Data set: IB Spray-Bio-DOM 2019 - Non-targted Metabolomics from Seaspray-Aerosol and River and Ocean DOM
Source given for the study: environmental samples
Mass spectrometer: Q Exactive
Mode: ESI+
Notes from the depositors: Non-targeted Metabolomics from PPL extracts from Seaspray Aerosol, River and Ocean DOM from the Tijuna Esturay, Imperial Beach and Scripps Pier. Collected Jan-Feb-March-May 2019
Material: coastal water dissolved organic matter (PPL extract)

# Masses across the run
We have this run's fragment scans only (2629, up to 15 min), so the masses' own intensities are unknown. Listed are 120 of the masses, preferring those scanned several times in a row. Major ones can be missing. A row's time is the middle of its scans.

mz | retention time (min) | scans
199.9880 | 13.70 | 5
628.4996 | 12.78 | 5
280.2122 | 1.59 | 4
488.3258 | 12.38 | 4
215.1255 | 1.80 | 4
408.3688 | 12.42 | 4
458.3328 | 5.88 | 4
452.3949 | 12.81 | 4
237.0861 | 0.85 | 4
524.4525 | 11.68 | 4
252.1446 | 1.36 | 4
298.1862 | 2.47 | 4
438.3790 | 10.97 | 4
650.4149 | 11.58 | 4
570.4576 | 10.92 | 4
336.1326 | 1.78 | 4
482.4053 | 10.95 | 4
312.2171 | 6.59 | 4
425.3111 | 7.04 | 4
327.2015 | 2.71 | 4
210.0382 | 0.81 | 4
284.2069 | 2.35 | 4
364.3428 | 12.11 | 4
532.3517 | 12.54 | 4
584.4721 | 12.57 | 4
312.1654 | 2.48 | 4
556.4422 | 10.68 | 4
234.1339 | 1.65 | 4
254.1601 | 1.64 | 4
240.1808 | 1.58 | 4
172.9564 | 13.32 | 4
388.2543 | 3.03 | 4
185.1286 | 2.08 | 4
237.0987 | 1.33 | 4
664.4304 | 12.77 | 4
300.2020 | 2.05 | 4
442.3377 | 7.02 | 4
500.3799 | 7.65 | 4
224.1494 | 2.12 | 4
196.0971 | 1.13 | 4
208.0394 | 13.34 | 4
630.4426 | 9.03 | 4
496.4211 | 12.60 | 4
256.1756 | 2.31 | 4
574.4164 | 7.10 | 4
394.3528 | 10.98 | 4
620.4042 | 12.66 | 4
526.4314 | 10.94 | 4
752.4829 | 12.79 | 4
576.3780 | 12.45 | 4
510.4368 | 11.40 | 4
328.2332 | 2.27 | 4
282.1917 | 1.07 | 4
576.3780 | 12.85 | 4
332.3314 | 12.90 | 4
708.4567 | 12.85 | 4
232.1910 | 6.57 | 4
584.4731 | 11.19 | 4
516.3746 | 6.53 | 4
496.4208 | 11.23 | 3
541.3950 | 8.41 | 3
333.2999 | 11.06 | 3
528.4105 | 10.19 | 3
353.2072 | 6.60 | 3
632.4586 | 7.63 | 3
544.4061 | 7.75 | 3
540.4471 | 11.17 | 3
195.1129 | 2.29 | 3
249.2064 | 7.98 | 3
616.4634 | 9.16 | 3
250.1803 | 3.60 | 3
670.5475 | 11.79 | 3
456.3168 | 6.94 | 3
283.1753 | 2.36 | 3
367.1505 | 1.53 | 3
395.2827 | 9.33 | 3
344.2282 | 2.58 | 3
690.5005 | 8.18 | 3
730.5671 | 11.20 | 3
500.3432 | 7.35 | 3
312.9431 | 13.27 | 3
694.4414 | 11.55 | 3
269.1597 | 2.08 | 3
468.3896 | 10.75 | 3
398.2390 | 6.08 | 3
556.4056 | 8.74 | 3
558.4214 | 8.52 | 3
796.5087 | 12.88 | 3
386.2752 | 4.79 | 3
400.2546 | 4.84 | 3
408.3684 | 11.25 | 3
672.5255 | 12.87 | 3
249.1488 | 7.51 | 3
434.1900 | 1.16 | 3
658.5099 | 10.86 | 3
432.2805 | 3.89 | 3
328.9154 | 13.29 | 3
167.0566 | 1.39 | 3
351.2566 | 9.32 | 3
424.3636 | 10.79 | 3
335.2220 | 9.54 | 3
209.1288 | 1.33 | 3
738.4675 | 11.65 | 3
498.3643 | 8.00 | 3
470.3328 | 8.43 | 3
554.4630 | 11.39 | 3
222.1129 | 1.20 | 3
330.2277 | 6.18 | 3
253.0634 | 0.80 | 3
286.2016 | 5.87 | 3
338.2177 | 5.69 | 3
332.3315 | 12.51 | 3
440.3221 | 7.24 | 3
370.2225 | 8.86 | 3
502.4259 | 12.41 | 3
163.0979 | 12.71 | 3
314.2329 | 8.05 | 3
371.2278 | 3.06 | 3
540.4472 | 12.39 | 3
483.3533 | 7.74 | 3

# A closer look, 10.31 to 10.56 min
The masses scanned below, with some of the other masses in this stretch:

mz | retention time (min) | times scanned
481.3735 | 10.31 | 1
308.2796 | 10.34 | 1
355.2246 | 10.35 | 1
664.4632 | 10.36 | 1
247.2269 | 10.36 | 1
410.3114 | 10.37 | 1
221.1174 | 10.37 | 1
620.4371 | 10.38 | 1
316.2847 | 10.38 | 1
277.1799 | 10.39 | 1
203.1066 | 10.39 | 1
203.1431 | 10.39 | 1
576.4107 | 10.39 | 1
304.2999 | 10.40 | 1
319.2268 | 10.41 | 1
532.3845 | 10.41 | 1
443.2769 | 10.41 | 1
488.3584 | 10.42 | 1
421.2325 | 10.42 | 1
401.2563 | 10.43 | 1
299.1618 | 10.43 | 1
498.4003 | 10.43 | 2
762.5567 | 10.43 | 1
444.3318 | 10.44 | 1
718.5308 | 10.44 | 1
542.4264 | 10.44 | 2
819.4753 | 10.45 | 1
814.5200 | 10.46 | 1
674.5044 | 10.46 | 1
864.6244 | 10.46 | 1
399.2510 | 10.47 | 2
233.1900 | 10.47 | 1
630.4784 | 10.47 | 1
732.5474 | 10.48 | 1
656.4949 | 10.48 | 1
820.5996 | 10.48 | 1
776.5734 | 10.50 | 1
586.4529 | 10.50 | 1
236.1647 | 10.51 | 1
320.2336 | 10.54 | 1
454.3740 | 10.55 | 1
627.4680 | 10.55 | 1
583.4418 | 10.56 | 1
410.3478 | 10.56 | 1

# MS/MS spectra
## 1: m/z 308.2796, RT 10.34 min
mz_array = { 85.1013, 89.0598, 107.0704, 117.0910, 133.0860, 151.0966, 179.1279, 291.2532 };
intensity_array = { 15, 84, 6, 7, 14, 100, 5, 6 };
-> [M+NH4]+ of C16H34O4; a weak lead is 2-[2-(2-decoxyethoxy)ethoxy]ethanol, CCCCCCCCCCOCCOCCOCCO or something close to it. Estimated probability 0.55. Likely class: Organooxygen compounds.
Peak formulas, by exact mass: m/z 85.1013 C6H13+ | m/z 107.0704 C4H11O3+ | m/z 117.0910 C6H13O2+ | m/z 151.0966 C6H15O4+ | m/z 179.1279 C8H19O4+ | m/z 291.2532 C16H35O4+ loss of NH3

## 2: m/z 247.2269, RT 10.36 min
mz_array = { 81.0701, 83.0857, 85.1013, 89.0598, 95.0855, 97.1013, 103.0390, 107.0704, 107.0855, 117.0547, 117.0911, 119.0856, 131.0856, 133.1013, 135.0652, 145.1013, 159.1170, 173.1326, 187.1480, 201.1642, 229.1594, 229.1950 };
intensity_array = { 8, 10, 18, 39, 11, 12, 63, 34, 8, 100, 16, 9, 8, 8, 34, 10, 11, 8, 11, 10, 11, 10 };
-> Likely formula C14H30O3 ([M+H]+, ion C14H31O3+).

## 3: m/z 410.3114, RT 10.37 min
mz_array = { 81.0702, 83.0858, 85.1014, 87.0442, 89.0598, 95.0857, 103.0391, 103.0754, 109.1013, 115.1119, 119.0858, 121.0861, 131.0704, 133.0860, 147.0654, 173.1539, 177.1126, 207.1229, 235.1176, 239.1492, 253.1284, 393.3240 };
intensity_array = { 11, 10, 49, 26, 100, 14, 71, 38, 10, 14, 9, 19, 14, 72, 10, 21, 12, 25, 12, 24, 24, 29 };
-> [M+NH4]+ of C20H40O7; a weak lead is 2-[2-[2-[2-(2-decoxyethoxy)ethoxy]ethoxy]ethoxy]acetic acid, CCCCCCCCCCOCCOCCOCCOCCOCC(=O)O or something close to it. Estimated probability 0.58. Likely class: Carboxylic acids and derivatives.
Peak formulas, by exact mass: m/z 81.0702 C6H9+ | m/z 83.0858 C6H11+ | m/z 85.1014 C6H13+ | m/z 87.0442 C4H7O2+ | m/z 89.0598 C4H9O2+ | m/z 95.0857 C7H11+ | m/z 103.0391 C4H7O3+ | m/z 103.0754 C5H11O2+ | m/z 109.1013 C8H13+ | m/z 115.1119 C7H15O+ | m/z 119.0858 C9H11+ | m/z 121.0861 C5H13O3+ | m/z 131.0704 C6H11O3+ | m/z 147.0654 C6H11O4+ | m/z 173.1539 C10H21O2+ | m/z 177.1126 C8H17O4+ | m/z 207.1229 C9H19O5+ | m/z 239.1492 C10H23O6+ | m/z 253.1284 C10H21O7+

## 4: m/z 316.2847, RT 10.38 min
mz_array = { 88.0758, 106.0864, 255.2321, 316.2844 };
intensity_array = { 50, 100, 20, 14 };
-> Likely N,N-bis(2-hydroxyethyl)tetradecanamide, CCCCCCCCCCCCCC(=O)N(CCO)CCO or a close isomer (C18H37NO3, [M+H]+). Estimated probability 0.73. Likely class: Fatty Acyls.
Peak formulas, by exact mass: m/z 88.0758 C4H10NO+ | m/z 106.0864 C4H12NO2+ | m/z 255.2321 C16H31O2+ loss of C2H7NO | m/z 316.2844 C18H38NO3+ (precursor)

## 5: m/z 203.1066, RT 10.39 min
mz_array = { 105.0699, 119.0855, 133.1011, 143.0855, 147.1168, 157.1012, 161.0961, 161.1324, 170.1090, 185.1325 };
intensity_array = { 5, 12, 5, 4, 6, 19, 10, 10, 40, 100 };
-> The ion is C13H15O2+.

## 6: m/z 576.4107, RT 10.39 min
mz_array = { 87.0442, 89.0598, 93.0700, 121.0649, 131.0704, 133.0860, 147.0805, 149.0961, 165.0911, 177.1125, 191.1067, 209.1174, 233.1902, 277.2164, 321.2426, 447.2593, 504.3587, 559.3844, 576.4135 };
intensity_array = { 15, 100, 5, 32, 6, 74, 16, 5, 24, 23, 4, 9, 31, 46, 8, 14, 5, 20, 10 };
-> Tentatively Anapoe-X-114, CC(C)(C)CC(C)(C)c1ccc(OCCOCCOCCOCCOCCOCCOCCOCCO)cc1 (C30H54O9, [M+NH4]+). Estimated probability 0.53.
Peak formulas, by exact mass: m/z 87.0442 C4H7O2+ | m/z 89.0598 C4H9O2+ | m/z 93.0700 C7H9+ | m/z 121.0649 C8H9O+ | m/z 131.0704 C6H11O3+ | m/z 147.0805 C10H11O+ | m/z 149.0961 C10H13O+ | m/z 165.0911 C10H13O2+ | m/z 177.1125 C8H17O4+ | m/z 191.1067 C12H15O2+ | m/z 209.1174 C12H17O3+ | m/z 233.1902 C16H25O+ | m/z 277.2164 C18H29O2+ | m/z 447.2593 C22H39O9+ | m/z 559.3844 C30H55O9+ loss of NH3 | m/z 576.4135 C30H58NO9+ (precursor)
Candidates for C30H54O9 [M+NH4]+, with the chance of each: Anapoe-X-114, CC(C)(C)CC(C)(C)c1ccc(OCCOCCOCCOCCOCCOCCOCCOCCO)cc1: 0.53 | CCCCCCCCc1ccc(OCCOCCOCCOCCOCCOCCOCCOCCO)cc1: 0.11 | not listed: 0.36

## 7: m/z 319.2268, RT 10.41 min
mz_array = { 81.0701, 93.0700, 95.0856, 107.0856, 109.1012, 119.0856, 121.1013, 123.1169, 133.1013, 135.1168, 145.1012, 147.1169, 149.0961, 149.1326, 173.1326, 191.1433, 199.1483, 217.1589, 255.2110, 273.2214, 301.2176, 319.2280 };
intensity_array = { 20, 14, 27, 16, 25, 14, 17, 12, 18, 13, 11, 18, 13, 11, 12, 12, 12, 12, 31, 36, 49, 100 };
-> Likely formula C20H30O3 ([M+H]+, ion C20H31O3+). Estimated probability 0.71.
Peak formulas, by exact mass: m/z 81.0701 C6H9+ | m/z 93.0700 C7H9+ | m/z 95.0856 C7H11+ | m/z 107.0856 C8H11+ | m/z 109.1012 C8H13+ | m/z 119.0856 C9H11+ | m/z 121.1013 C9H13+ | m/z 123.1169 C9H15+ | m/z 135.1168 C10H15+ | m/z 145.1012 C11H13+ | m/z 147.1169 C11H15+ | m/z 149.0961 C10H13O+ | m/z 149.1326 C11H17+ | m/z 173.1326 C13H17+ | m/z 191.1433 C13H19O+ | m/z 199.1483 C15H19+ | m/z 217.1589 C15H21O+ | m/z 255.2110 C19H27+ loss of CH2O2 + H2O | m/z 273.2214 C19H29O+ loss of CH2O2 | m/z 319.2280 C20H31O3+ (precursor)
Candidates, with the chance of each: Isosteviol, CC12CCC3C(CCC4C(C)(C(=O)O)CCCC34C)(CC1=O)C2 as [M+H]+: 0.16 | Pterokaurene L3, C=C1CC23CCC4C(C)(C(=O)O)CCCC4(C)C2(O)CCC1C3 as [M+H]+: 0.11 | Steviol, C=C1CC23CCC4C(C)(C(=O)O)CCCC4(C)C2CCC1(O)C3 as [M+H]+: 0.09 | C=C1CCC2C(C)(C(=O)O)CCCC2(C)C1CCC(=CCO)CO as [M+H-H2O]+: 0.06 | C=C1CC23CCC4C(C)(C(=O)O)CCCC4(C)C2CC3C1(C)O as [M+H]+: 0.06 | not listed: 0.52

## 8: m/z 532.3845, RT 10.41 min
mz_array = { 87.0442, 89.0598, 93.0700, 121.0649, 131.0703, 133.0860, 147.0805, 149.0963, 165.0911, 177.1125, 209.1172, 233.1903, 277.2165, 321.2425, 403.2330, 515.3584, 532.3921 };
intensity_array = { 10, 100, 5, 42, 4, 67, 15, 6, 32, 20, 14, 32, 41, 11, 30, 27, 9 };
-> Likely CC(C)(C)CC(C)(C)c1ccc(OCCOCCOCCOCCOCCOCCOCCO)cc1 (C28H50O8, [M+NH4]+). Estimated probability 0.78. Likely class: Benzene and substituted derivatives.
Peak formulas, by exact mass: m/z 87.0442 C4H7O2+ | m/z 93.0700 C7H9+ | m/z 121.0649 C8H9O+ | m/z 131.0703 C6H11O3+ | m/z 147.0805 C10H11O+ | m/z 149.0963 C10H13O+ | m/z 165.0911 C10H13O2+ | m/z 209.1172 C12H17O3+ | m/z 233.1903 C16H25O+ (*CCOc1ccc(C(C)(C)CC(C)(C)C)cc1) | m/z 277.2165 C18H29O2+ (*CCOCCOc1ccc(C(C)(C)CC(C)(C)C)cc1) | m/z 403.2330 C20H35O8+ (*c1ccc(OCCOCCOCCOCCOCCOCCOCCO)cc1) | m/z 515.3584 C28H51O8+ loss of NH3
Candidates for C28H50O8 [M+NH4]+, with the chance of each: CC(C)(C)CC(C)(C)c1ccc(OCCOCCOCCOCCOCCOCCOCCO)cc1: 0.78 | not listed: 0.22

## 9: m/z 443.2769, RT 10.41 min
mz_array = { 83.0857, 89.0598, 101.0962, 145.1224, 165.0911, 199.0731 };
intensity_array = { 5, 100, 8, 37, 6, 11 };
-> Likely formula C20H43O8P ([M+H]+, ion C20H44O8P+). Estimated probability 0.96. Likely class: Organic phosphoric acids and derivatives.
Peak formulas, by exact mass: m/z 83.0857 C6H11+ | m/z 89.0598 C4H9O2+ | m/z 101.0962 C6H13O+ | m/z 145.1224 C8H17O2+ | m/z 165.0911 C10H13O2+ | m/z 199.0731 C6H16O5P+
Candidates for C20H43O8P [M+H]+, with the chance of each: CCCCOCCOCCOP(=O)(OCCOCCCC)OCCOCCCC (in silico): 0.09 | CCCCOCCOCCOP(=O)(OCCCC)OCCOCCOCCCC (in silico): 0.08 | not listed: 0.83

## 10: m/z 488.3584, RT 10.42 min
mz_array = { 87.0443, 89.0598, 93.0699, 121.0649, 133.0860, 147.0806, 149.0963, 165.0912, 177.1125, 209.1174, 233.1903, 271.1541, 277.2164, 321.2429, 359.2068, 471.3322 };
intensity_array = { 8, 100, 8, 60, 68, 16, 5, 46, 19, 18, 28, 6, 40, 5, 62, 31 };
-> Likely CC(C)(C)CC(C)(C)c1ccc(OCCOCCOCCOCCOCCOCCO)cc1 (C26H46O7, [M+NH4]+). Estimated probability 0.78. Likely class: Benzene and substituted derivatives.
Peak formulas, by exact mass: m/z 87.0443 C4H7O2+ | m/z 93.0699 C7H9+ | m/z 121.0649 C8H9O+ | m/z 147.0806 C10H11O+ | m/z 149.0963 C10H13O+ | m/z 165.0912 C10H13O2+ | m/z 209.1174 C12H17O3+ | m/z 233.1903 C16H25O+ (*CCOc1ccc(C(C)(C)CC(C)(C)C)cc1) | m/z 271.1541 C14H23O5+ | m/z 359.2068 C18H31O7+ (*c1ccc(OCCOCCOCCOCCOCCOCCO)cc1) | m/z 471.3322 C26H47O7+ loss of NH3
Candidates for C26H46O7 [M+NH4]+, with the chance of each: CC(C)(C)CC(C)(C)c1ccc(OCCOCCOCCOCCOCCOCCO)cc1: 0.78 | not listed: 0.22

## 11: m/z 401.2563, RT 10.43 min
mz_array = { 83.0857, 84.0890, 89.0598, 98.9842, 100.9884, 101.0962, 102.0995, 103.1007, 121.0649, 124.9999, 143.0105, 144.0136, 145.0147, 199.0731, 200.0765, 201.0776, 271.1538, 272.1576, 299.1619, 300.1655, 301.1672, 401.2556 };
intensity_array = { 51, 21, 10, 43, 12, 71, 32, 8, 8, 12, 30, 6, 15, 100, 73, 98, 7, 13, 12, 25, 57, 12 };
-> Fragments with one fitting formula: 121.0649 C8H9O+, 101.0962 C6H13O+, 89.0598 C4H9O2+, 83.0857 C6H11+. No formula scored well. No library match.

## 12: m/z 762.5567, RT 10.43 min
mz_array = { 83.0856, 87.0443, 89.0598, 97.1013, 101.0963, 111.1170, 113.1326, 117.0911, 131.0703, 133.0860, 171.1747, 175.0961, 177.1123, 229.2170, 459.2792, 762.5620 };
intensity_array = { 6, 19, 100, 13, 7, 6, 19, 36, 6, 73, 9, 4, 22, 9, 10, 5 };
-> Likely formula C37H76O14 ([M+NH4]+, ion C37H80NO14+). Estimated probability 0.93. Likely class: Organooxygen compounds.
Peak formulas, by exact mass: m/z 83.0856 C6H11+ | m/z 87.0443 C4H7O2+ | m/z 89.0598 C4H9O2+ | m/z 97.1013 C7H13+ | m/z 101.0963 C6H13O+ | m/z 111.1170 C8H15+ | m/z 113.1326 C8H17+ | m/z 117.0911 C6H13O2+ | m/z 131.0703 C6H11O3+ | m/z 171.1747 C11H23O+ | m/z 175.0961 C8H15O4+ | m/z 177.1123 C8H17O4+ | m/z 229.2170 C14H29O2+ | m/z 459.2792 C20H43O11+ | m/z 762.5620 C37H80NO14+ (precursor)
Candidates for C37H76O14 [M+NH4]+, with the chance of each: CCCCCCCCOCC(C)OCC(C)OCC(C)OCCOCCOCCOCCOCCOCCOCCOCCOCCOCCO (in silico): 0.17 | CCCCCCCCCCCOCCOCCOCCOCCOCCOCCOCCOCCOCCOCCOCCOCCOCCO: 0.04 | not listed: 0.79

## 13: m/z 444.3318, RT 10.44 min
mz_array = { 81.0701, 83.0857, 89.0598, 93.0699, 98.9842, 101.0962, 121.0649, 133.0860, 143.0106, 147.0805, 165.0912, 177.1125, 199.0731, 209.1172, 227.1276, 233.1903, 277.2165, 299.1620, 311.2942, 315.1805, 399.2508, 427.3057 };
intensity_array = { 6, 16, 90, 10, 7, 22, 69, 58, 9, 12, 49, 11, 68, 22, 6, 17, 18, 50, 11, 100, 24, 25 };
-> [M+NH4]+ of C24H42O6; a weak lead is CC(C)(C)CC(C)(C)c1ccc(OCCOCCOCCOCCOCCO)cc1 or something close to it. Estimated probability 0.52. Likely class: Benzene and substituted derivatives.
Peak formulas, by exact mass: m/z 81.0701 C6H9+ | m/z 83.0857 C6H11+ | m/z 93.0699 C7H9+ | m/z 101.0962 C6H13O+ | m/z 121.0649 C8H9O+ | m/z 147.0805 C10H11O+ | m/z 165.0912 C10H13O2+ | m/z 209.1172 C12H17O3+ | m/z 227.1276 C12H19O4+ | m/z 233.1903 C16H25O+ | m/z 311.2942 C20H39O2+ | m/z 315.1805 C16H27O6+ | m/z 427.3057 C24H43O6+ loss of NH3
Candidates for C24H42O6 [M+NH4]+, with the chance of each: CC(C)(C)CC(C)(C)c1ccc(OCCOCCOCCOCCOCCO)cc1: 0.35 | not listed: 0.65

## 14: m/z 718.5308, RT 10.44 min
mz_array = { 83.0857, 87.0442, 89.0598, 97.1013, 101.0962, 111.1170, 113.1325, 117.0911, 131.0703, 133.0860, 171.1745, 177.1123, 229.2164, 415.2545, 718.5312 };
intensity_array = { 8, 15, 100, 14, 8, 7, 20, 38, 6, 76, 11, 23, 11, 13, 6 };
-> Likely formula C35H72O13 ([M+NH4]+, ion C35H76NO13+). Estimated probability 0.90. Likely class: Organooxygen compounds.
Peak formulas, by exact mass: m/z 83.0857 C6H11+ | m/z 87.0442 C4H7O2+ | m/z 89.0598 C4H9O2+ | m/z 97.1013 C7H13+ | m/z 101.0962 C6H13O+ | m/z 111.1170 C8H15+ | m/z 113.1325 C8H17+ | m/z 117.0911 C6H13O2+ | m/z 131.0703 C6H11O3+ | m/z 171.1745 C11H23O+ | m/z 177.1123 C8H17O4+ | m/z 229.2164 C14H29O2+ | m/z 415.2545 C18H39O10+ | m/z 718.5312 C35H76NO13+ (precursor)
Candidates for C35H72O13 [M+NH4]+, with the chance of each: CCCCCCCCCCCOCCOCCOCCOCCOCCOCCOCCOCCOCCOCCOCCOCCO: 0.48 | not listed: 0.52

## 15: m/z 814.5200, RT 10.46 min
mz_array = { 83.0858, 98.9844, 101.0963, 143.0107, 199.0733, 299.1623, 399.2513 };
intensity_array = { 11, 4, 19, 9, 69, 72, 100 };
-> Fragments with one fitting formula: 101.0963 C6H13O+, 83.0858 C6H11+. No formula scored well. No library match.

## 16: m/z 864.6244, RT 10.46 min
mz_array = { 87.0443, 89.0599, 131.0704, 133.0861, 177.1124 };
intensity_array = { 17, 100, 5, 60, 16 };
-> Ion formula probably C42H90NO16+. Estimated probability 0.67.
Peak formulas, by exact mass: m/z 87.0443 C4H7O2+ | m/z 89.0599 C4H9O2+ | m/z 131.0704 C6H11O3+ | m/z 177.1124 C8H17O4+
Candidates for C42H86O16 [M+NH4]+, with the chance of each: CCCCCCCCCCCCOCCOCCOCCOCCOCCOCCOCCOCCOCCOCCOCCOCCOCCOCCOCCO: 0.43 | not listed: 0.57

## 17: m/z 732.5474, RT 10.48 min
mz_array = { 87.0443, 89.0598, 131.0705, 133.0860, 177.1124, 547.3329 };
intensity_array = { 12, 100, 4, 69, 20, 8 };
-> [M+NH4]+ of C36H74O13; a weak lead is CCCCCCCCCCCCOCCOCCOCCOCCOCCOCCOCCOCCOCCOCCOCCOCCO or something close to it. Estimated probability 0.53.
Peak formulas, by exact mass: m/z 87.0443 C4H7O2+ | m/z 89.0598 C4H9O2+ | m/z 131.0705 C6H11O3+ | m/z 177.1124 C8H17O4+ | m/z 547.3329 C24H51O13+

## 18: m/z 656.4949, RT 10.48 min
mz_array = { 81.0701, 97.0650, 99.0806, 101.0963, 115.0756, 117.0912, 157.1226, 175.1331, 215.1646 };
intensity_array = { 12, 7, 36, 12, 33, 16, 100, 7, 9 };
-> Likely formula C33H66O11 ([M+NH4]+, ion C33H70NO11+). Estimated probability 0.87. Likely class: Organooxygen compounds.
Peak formulas, by exact mass: m/z 81.0701 C6H9+ | m/z 97.0650 C6H9O+ | m/z 99.0806 C6H11O+ | m/z 101.0963 C6H13O+ | m/z 115.0756 C6H11O2+ | m/z 117.0912 C6H13O2+ | m/z 157.1226 C9H17O2+ | m/z 175.1331 C9H19O3+ | m/z 215.1646 C12H23O3+
Candidates for C33H66O11 [M+NH4]+, with the chance of each: C=CCOCC(C)OCC(C)OCC(C)OCC(C)OCC(C)OCC(C)OCC(C)OCC(C)OCC(C)OCC(C)O (in silico): 0.15 | C=CCOC(C)COC(C)COC(C)COC(C)COC(C)COC(C)COC(C)COC(C)COC(C)COC(C)CO (in silico): 0.05 | not listed: 0.80

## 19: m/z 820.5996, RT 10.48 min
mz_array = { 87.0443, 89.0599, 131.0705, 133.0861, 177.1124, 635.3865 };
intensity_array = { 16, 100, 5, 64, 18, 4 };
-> Ion formula probably C40H86NO15+. The call may need more than this one scan. Estimated probability 0.63.
Peak formulas, by exact mass: m/z 87.0443 C4H7O2+ | m/z 89.0599 C4H9O2+ | m/z 131.0705 C6H11O3+ | m/z 177.1124 C8H17O4+ | m/z 635.3865 C28H59O15+

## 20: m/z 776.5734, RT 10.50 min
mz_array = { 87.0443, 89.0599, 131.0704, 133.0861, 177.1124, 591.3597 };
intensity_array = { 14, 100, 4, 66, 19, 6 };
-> Ion formula probably C38H82NO14+. Estimated probability 0.50.
Peak formulas, by exact mass: m/z 87.0443 C4H7O2+ | m/z 89.0599 C4H9O2+ | m/z 131.0704 C6H11O3+ | m/z 177.1124 C8H17O4+ | m/z 591.3597 C26H55O14+
Candidates for C38H78O14 [M+NH4]+, with the chance of each: CCCCCCCCCCCCOCCOCCOCCOCCOCCOCCOCCOCCOCCOCCOCCOCCOCCO: 0.42 | not listed: 0.58

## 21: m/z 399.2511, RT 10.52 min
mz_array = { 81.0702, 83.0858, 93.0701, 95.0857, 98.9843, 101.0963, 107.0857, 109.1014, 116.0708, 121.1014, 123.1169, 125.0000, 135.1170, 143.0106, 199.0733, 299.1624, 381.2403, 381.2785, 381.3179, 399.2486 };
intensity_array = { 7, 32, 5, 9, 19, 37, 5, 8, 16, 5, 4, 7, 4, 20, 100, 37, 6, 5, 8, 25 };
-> Likely Tri(butoxyethyl)phosphate, CCCCOCCOP(=O)(OCCOCCCC)OCCOCCCC (C18H39O7P, [M+H]+). Estimated probability 0.88. Likely class: Organic phosphoric acids and derivatives.
Peak formulas, by exact mass: m/z 81.0702 C6H9+ | m/z 83.0858 C6H11+ | m/z 93.0701 C7H9+ | m/z 95.0857 C7H11+ | m/z 98.9843 H4O4P+ | m/z 101.0963 C6H13O+ (*CCOCCCC) | m/z 107.0857 C8H11+ | m/z 109.1014 C8H13+ | m/z 121.1014 C9H13+ | m/z 123.1169 C9H15+ | m/z 125.0000 C2H6O4P+ | m/z 135.1170 C10H15+ | m/z 143.0106 C2H8O5P+ | m/z 199.0733 C6H16O5P+ | m/z 299.1624 C12H28O6P+ (*OP(=O)(OCCOCCCC)OCCOCCCC) | m/z 381.2403 C18H38O6P+ loss of H2O | m/z 399.2486 C18H40O7P+ (precursor)
Candidates for C18H39O7P [M+H]+, with the chance of each: Tri(butoxyethyl)phosphate, CCCCOCCOP(=O)(OCCOCCCC)OCCOCCCC: 0.88 | not listed: 0.12

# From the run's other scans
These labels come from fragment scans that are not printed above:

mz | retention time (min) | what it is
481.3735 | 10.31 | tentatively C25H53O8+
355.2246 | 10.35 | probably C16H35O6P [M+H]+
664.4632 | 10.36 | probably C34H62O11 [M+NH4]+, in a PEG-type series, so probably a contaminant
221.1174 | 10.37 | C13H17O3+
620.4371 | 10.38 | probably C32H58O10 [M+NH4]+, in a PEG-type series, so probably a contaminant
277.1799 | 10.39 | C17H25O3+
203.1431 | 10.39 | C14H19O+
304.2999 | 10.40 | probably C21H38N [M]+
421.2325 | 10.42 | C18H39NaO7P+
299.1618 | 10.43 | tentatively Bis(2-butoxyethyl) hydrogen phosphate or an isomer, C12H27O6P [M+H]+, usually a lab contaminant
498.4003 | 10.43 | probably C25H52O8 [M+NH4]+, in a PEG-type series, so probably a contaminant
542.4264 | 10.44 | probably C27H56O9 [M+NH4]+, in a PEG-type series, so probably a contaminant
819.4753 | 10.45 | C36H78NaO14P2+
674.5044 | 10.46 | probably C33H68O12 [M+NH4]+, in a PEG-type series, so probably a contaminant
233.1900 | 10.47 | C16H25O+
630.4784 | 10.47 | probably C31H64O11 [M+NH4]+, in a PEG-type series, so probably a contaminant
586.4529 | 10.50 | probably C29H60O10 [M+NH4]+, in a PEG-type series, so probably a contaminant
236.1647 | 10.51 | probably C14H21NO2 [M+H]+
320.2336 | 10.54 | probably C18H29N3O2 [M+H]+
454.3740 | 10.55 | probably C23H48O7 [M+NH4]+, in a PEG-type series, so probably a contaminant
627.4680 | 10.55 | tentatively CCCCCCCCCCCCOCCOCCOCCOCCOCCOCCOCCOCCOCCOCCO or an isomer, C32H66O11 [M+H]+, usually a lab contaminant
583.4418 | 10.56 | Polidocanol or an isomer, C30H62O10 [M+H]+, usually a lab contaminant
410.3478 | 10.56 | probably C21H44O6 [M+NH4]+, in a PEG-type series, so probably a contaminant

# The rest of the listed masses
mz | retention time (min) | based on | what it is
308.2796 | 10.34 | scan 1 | tentatively 2-[2-(2-decoxyethoxy)ethoxy]ethanol or an isomer, C16H34O4 [M+NH4]+, usually a lab contaminant
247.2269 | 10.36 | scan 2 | probably C14H30O3 [M+H]+, in a PEG-type series, so probably a contaminant
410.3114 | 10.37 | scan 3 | tentatively 2-[2-[2-[2-(2-decoxyethoxy)ethoxy]ethoxy]ethoxy]acetic acid or an isomer, C20H40O7 [M+NH4]+, usually a lab contaminant
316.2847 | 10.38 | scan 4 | likely N,N-bis(2-hydroxyethyl)tetradecanamide or an isomer, C18H37NO3 [M+H]+, usually a lab contaminant
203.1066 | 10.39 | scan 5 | probably C13H15O2+
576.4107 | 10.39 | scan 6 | tentatively Anapoe-X-114, C30H54O9 [M+NH4]+, usually a lab contaminant
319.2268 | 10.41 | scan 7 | probably C20H30O3 [M+H]+
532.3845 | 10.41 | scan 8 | likely CC(C)(C)CC(C)(C)c1ccc(OCCOCCOCCOCCOCCOCCOCCO)cc1, C28H50O8 [M+NH4]+, usually a lab contaminant
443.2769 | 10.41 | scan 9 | probably C20H43O8P [M+H]+
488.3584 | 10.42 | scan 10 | likely CC(C)(C)CC(C)(C)c1ccc(OCCOCCOCCOCCOCCOCCO)cc1, C26H46O7 [M+NH4]+, usually a lab contaminant
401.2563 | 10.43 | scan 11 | unknown
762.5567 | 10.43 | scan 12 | probably C37H76O14 [M+NH4]+, in a PEG-type series, so probably a contaminant
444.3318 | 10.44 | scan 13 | tentatively CC(C)(C)CC(C)(C)c1ccc(OCCOCCOCCOCCOCCO)cc1 or an isomer, C24H42O6 [M+NH4]+, usually a lab contaminant
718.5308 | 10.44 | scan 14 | probably C35H72O13 [M+NH4]+, in a PEG-type series, so probably a contaminant
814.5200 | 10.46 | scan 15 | unknown
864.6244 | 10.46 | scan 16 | tentatively C42H90NO16+, in a PEG-type series, so probably a contaminant
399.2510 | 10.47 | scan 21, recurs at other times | likely Tri(butoxyethyl)phosphate, C18H39O7P [M+H]+, usually a lab contaminant (perhaps background, or a peak's tail)
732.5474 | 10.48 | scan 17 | tentatively CCCCCCCCCCCCOCCOCCOCCOCCOCCOCCOCCOCCOCCOCCOCCOCCO or an isomer, C36H74O13 [M+NH4]+, usually a lab contaminant
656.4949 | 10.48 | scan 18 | probably C33H66O11 [M+NH4]+, in a PEG-type series, so probably a contaminant
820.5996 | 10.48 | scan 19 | tentatively C40H86NO15+, in a PEG-type series, so probably a contaminant
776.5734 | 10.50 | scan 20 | tentatively C38H82NO14+, in a PEG-type series, so probably a contaminant